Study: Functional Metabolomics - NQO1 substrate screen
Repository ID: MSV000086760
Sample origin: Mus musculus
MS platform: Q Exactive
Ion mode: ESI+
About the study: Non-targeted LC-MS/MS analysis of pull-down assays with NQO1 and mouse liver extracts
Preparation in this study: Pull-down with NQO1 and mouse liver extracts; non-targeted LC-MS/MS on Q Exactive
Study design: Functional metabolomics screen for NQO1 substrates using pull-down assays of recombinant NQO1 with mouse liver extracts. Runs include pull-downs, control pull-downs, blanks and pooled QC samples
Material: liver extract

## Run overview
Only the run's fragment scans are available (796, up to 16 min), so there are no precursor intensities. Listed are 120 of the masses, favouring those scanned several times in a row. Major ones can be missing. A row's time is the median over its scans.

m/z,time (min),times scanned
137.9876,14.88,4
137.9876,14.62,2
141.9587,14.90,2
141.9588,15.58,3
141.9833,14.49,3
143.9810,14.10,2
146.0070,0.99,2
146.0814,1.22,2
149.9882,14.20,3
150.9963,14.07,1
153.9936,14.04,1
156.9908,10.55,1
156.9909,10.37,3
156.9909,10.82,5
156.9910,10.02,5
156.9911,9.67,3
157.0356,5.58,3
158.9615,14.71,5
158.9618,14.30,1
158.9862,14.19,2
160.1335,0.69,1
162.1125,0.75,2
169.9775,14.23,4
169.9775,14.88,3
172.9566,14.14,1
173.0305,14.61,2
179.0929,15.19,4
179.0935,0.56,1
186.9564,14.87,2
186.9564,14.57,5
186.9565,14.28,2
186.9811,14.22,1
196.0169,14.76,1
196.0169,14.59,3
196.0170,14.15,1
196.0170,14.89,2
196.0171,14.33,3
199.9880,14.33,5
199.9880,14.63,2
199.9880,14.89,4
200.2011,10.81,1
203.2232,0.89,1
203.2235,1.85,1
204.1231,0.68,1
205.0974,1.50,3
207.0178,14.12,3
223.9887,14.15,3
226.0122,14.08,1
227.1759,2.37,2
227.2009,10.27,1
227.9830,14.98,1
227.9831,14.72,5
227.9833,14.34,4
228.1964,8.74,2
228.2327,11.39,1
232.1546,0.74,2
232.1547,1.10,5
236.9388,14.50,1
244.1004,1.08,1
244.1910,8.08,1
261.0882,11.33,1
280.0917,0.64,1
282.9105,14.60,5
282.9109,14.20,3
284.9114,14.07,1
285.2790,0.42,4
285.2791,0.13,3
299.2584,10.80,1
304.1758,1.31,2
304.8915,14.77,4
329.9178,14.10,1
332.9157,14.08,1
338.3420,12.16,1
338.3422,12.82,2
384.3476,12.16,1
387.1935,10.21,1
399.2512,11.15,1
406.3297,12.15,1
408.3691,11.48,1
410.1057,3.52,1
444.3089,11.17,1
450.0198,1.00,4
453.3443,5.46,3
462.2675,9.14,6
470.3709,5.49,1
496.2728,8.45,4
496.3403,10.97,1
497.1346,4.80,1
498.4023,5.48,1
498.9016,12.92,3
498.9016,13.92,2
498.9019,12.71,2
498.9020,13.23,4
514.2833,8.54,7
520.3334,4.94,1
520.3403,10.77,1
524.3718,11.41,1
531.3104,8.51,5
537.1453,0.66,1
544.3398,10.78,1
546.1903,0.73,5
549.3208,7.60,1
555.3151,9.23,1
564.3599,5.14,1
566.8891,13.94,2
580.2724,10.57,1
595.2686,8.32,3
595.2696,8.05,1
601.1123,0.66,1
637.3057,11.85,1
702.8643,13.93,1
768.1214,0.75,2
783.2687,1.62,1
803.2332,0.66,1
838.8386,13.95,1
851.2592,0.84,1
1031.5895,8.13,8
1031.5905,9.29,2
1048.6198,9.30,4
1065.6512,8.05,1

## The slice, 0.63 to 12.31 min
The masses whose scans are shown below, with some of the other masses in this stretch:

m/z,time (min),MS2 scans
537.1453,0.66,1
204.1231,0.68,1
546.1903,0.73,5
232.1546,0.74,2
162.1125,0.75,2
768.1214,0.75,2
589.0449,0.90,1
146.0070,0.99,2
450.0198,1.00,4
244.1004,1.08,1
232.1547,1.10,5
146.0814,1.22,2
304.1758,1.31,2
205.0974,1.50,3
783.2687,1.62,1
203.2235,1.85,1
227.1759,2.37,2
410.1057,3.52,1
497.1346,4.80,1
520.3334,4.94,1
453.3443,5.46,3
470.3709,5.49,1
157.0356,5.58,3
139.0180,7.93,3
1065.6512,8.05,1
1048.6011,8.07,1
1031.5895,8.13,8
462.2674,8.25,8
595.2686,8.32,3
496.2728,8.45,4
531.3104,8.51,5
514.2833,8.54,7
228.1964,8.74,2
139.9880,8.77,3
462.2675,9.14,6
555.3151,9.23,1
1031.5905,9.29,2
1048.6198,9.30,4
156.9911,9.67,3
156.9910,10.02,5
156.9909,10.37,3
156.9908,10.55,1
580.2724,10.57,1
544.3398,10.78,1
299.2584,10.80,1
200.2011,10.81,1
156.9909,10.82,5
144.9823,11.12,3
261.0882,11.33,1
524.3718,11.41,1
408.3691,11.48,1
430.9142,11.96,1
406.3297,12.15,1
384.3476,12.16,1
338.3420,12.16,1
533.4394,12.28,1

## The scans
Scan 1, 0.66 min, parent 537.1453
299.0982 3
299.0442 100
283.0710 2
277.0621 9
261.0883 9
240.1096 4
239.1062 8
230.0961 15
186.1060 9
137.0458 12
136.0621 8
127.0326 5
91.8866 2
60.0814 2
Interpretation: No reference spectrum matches. Formula: undetermined.

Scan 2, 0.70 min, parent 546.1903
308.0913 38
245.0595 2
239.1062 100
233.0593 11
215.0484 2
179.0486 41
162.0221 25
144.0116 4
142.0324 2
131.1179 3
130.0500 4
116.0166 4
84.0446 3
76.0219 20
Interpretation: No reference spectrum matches. Candidate ion formulas, none certain: C26H32N3O8S+ 0.13.

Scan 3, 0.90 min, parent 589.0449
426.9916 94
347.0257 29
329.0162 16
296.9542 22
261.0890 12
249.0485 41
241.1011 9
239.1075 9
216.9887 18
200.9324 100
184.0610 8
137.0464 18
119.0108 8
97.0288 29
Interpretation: [M+Na]+ of C15H24N2O17P2; a weak lead is Uridine diphosphate glucose, O=c1nc(O)ccn1C1OC(COP(=O)(O)OP(=O)(O)OC2OC(CO)C(O)C(O)C2O)C(O)C1O or something close to it.

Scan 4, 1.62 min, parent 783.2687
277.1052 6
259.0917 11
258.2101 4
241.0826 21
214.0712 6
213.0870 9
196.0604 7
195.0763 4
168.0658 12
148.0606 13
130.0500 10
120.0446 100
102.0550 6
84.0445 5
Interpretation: Best ion formula, uncertain: C32H43N6O17+.
Peak formulas, by exact mass:
84.0445 C4H6NO+
102.0550 C4H8NO2+
120.0446 C7H6NO+
130.0500 C5H8NO3+
148.0606 C5H10NO4+
168.0658 C8H10NO3+
196.0604 C9H10NO4+
213.0870 C9H13N2O4+
214.0712 C9H12NO5+
277.1052 C11H13N6O3+

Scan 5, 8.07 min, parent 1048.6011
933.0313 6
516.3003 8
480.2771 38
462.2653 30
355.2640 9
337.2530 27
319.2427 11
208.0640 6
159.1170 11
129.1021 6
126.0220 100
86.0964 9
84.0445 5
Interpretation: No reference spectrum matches. Formula: undetermined.

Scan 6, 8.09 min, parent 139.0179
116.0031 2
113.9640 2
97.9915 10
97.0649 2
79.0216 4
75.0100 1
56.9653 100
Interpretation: Likely calcium adduct ion: CaC4H7N2O+. A better scan would help confirm this.

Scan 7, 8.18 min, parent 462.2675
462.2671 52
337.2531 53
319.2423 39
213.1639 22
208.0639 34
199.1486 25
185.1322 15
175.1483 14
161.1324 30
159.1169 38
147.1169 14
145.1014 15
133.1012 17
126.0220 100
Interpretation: Best ion formula, uncertain: C26H40NO4S+.
Peak formulas, by exact mass:
126.0220 C2H8NO3S+
133.1012 C10H13+
145.1014 C11H13+
147.1169 C11H15+
159.1169 C12H15+
161.1324 C12H17+
175.1483 C13H19+
185.1322 C14H17+
199.1486 C15H19+
208.0639 C7H14NO4S+
213.1639 C16H21+
319.2423 C24H31+
337.2531 C24H33O+
462.2671 precursor

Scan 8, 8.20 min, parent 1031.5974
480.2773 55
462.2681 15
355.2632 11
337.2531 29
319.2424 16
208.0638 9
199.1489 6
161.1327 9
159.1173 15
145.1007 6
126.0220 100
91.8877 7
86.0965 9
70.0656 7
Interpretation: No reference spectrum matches. Formula: undetermined.

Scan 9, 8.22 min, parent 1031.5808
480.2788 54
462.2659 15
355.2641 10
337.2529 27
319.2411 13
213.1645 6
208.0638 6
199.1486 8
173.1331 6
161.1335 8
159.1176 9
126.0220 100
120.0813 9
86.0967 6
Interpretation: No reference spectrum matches. Formula: undetermined.

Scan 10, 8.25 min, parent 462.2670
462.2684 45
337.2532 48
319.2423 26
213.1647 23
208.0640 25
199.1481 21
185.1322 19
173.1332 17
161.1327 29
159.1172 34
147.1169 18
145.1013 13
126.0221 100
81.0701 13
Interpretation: Best ion formula, uncertain: C26H40NO4S+.
Peak formulas, by exact mass:
81.0701 C6H9+
126.0221 C2H8NO3S+
145.1013 C11H13+
147.1169 C11H15+
159.1172 C12H15+
161.1327 C12H17+
173.1332 C13H17+
185.1322 C14H17+
199.1481 C15H19+
208.0640 C7H14NO4S+
213.1647 C16H21+
319.2423 C24H31+
337.2532 C24H33O+
462.2684 precursor

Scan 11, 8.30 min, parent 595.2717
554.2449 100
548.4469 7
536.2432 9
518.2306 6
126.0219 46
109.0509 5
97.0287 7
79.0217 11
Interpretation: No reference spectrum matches. Formula: undetermined.

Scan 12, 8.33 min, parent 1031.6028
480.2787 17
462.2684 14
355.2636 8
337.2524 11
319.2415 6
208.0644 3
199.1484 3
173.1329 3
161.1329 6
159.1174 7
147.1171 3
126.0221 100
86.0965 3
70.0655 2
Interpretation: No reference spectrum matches. Formula: undetermined.

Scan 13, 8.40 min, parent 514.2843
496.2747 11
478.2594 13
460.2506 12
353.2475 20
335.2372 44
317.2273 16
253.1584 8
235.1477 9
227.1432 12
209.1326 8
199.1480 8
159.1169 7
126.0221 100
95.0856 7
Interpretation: Tentatively 7-oxo-taurodeoxycholate, CC(CCC(=O)NCCS(=O)(=O)O)C1CCC2C3C(=O)CC4CC(O)CCC4(C)C3CC(O)C12C (C26H43NO7S, [M+H]+). Likely class: Steroids and steroid derivatives.
Peak formulas, by exact mass:
95.0856 C7H11+
126.0221 C2H8NO3S+
159.1169 C12H15+
199.1480 C15H19+
209.1326 C16H17+
227.1432 C16H19O+
235.1477 C18H19+
253.1584 C18H21O+
317.2273 C24H29+
335.2372 C24H31O+
353.2475 C24H33O2+
460.2506 C26H38NO4S+
496.2747 C26H42NO6S+
Chance of each structure for C26H43NO7S [M+H]+:
53% 7-oxo-taurodeoxycholate, CC(CCC(=O)NCCS(=O)(=O)O)C1CCC2C3C(=O)CC4CC(O)CCC4(C)C3CC(O)C12C
47% not listed

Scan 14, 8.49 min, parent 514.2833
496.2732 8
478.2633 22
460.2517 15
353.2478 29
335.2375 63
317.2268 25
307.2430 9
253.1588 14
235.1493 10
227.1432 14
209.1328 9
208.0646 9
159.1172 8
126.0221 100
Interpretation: Tentatively 7-oxo-taurodeoxycholate, CC(CCC(=O)NCCS(=O)(=O)O)C1CCC2C3C(=O)CC4CC(O)CCC4(C)C3CC(O)C12C (C26H43NO7S, [M+H]+). Likely class: Steroids and steroid derivatives.
Peak formulas, by exact mass:
126.0221 C2H8NO3S+
159.1172 C12H15+
208.0646 C7H14NO4S+
209.1328 C16H17+
227.1432 C16H19O+
235.1493 C18H19+
253.1588 C18H21O+
307.2430 C23H31+
317.2268 C24H29+
335.2375 C24H31O+
353.2478 C24H33O2+
460.2517 C26H38NO4S+
478.2633 C26H40NO5S+
496.2732 C26H42NO6S+
Chance of each structure for C26H43NO7S [M+H]+:
53% 7-oxo-taurodeoxycholate, CC(CCC(=O)NCCS(=O)(=O)O)C1CCC2C3C(=O)CC4CC(O)CCC4(C)C3CC(O)C12C
47% not listed

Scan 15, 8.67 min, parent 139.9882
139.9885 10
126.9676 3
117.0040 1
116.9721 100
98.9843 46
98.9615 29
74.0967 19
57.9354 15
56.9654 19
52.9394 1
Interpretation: Reads as inorganic or metal-containing ion.

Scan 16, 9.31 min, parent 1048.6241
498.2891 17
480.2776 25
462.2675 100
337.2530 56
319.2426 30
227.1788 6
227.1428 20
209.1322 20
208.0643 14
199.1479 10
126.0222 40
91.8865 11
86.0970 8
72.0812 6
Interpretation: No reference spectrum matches. Formula: undetermined.

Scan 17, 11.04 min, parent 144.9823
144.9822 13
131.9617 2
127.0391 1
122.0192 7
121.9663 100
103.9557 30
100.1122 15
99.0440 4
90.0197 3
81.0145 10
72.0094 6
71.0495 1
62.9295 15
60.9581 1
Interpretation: Reads as inorganic or metal-containing ion. A better scan would help confirm this.

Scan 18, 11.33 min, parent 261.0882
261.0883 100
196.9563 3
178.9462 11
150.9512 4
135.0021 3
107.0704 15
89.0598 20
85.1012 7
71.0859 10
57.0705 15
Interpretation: Reads as inorganic or metal-containing ion. A better scan would help confirm this.

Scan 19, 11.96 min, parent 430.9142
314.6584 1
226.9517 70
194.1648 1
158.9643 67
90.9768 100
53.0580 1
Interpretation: Reads as salt cluster ion.

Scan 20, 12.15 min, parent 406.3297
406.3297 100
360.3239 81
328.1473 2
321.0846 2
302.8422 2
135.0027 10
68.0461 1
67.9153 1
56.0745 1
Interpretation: Best ion formula, uncertain: C23H45NNaO3+.
Peak formulas, by exact mass:
360.3239 C22H43NNaO+
406.3297 precursor
Chance of each structure for C23H45NO3 [M+Na]+:
9% 11-(dodecanoylamino)undecanoic acid, CCCCCCCCCCCC(=O)NCCCCCCCCCCC(=O)O
4% Serinolamide A, CCCCCCCCCCCCCC=CCCC(=O)N(C)C(CO)COC
87% not listed

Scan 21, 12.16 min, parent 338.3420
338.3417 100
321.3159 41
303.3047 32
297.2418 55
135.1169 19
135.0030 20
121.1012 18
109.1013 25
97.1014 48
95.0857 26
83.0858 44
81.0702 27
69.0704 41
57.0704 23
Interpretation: Composition C22H44NO+; not identified further.
Peak formulas, by exact mass:
57.0704 C4H9+
69.0704 C5H9+
81.0702 C6H9+
83.0858 C6H11+
95.0857 C7H11+
97.1014 C7H13+
109.1013 C8H13+
121.1012 C9H13+
135.1169 C10H15+
303.3047 C22H39+
321.3159 C22H41O+
338.3417 precursor

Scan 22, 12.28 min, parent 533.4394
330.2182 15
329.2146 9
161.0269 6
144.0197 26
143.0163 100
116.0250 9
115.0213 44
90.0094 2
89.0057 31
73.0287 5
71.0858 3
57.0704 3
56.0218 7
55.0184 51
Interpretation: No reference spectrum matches. Candidate ion formulas, none certain: C34H61O2S+ 0.76. If right, neutral C34H60O2S, [M+H]+. If C34H61O2S+: assigned ions: 143.0163 C6H7O2S+, 115.0213 C5H7OS+, 89.0057 C3H5OS+, 73.0287 C3H5O2+, 55.0184 C3H3O+.

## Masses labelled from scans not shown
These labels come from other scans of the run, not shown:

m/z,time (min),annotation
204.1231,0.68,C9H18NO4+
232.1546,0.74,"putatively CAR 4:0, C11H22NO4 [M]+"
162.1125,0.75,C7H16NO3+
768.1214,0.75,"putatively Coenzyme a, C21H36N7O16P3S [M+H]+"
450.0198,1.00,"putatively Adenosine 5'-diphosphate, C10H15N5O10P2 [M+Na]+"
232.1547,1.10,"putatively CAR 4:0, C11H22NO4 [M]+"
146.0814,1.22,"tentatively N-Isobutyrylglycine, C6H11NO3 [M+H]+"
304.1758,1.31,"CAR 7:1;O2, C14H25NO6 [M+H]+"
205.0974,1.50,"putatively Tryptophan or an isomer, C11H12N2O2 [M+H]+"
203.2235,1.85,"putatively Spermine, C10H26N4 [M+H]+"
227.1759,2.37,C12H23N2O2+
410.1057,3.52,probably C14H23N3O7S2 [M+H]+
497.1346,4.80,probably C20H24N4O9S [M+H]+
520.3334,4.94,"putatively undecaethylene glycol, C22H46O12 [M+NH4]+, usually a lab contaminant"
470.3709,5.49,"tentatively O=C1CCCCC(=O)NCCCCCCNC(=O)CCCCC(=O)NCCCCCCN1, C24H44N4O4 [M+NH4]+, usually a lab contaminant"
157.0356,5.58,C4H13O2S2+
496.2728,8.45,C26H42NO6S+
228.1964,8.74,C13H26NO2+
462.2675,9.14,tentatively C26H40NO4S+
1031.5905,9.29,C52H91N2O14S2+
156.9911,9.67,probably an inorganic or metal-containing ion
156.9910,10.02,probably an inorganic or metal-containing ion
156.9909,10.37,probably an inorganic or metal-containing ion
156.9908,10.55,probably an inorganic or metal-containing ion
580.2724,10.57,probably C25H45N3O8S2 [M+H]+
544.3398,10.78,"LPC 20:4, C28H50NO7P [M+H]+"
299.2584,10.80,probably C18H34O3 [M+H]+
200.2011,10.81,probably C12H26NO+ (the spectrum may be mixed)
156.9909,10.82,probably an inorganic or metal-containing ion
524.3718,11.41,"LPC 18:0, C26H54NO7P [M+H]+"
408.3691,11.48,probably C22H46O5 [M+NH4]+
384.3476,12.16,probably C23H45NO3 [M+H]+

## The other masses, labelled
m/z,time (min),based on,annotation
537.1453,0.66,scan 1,unknown
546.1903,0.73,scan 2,unknown
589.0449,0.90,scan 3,"tentatively Uridine diphosphate glucose or an isomer, C15H24N2O17P2 [M+Na]+"
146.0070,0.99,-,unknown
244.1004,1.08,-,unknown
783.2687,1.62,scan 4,tentatively C32H43N6O17+
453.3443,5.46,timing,"probably [M+H]+ of the molecule that gives 470.3709 (tentatively O=C1CCCCC(=O)NCCCCCCNC(=O)CCCCC(=O)NCCCCCCN1), usually a lab contaminant"
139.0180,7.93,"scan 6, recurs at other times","probably a calcium adduct ion (perhaps background, or a peak's tail)"
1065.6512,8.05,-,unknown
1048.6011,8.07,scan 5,unknown
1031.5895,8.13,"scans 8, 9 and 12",unknown
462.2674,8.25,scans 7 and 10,tentatively C26H40NO4S+
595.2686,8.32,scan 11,unknown
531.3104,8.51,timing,probably [M+NH4]+ of the molecule that gives 514.2833 (tentatively 7-oxo-taurodeoxycholate)
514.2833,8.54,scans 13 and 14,"tentatively 7-oxo-taurodeoxycholate, C26H43NO7S [M+H]+"
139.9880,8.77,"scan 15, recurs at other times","probably an inorganic or metal-containing ion (perhaps background, or a peak's tail)"
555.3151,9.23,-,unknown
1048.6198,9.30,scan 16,unknown
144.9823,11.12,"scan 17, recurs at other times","probably an inorganic or metal-containing ion (perhaps background, or a peak's tail)"
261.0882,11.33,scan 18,probably an inorganic or metal-containing ion
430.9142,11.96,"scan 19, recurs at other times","probably a salt cluster ion (perhaps background, or a peak's tail)"
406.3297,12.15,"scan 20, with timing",probably [M+Na]+ of the molecule that gives 384.3476 (C23H45NO3)
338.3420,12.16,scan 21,C22H44NO+
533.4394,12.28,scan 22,unknown

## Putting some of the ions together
- At 5.49 min, 2 masses probably come from one molecule, tentatively O=C1CCCCC(=O)NCCCCCCNC(=O)CCCCC(=O)NCCCCCCN1 (C24H44N4O4), usually a lab contaminant: 470.3709 [M+NH4]+ and 453.3443 [M+H]+.
- At 8.54 min, 2 masses probably come from one molecule, tentatively 7-oxo-taurodeoxycholate (C26H43NO7S): 514.2833 [M+H]+ and 531.3104 [M+NH4]+.
- At 12.16 min, 2 masses probably come from one molecule, C23H45NO3: 384.3476 [M+H]+ and 406.3297 [M+Na]+.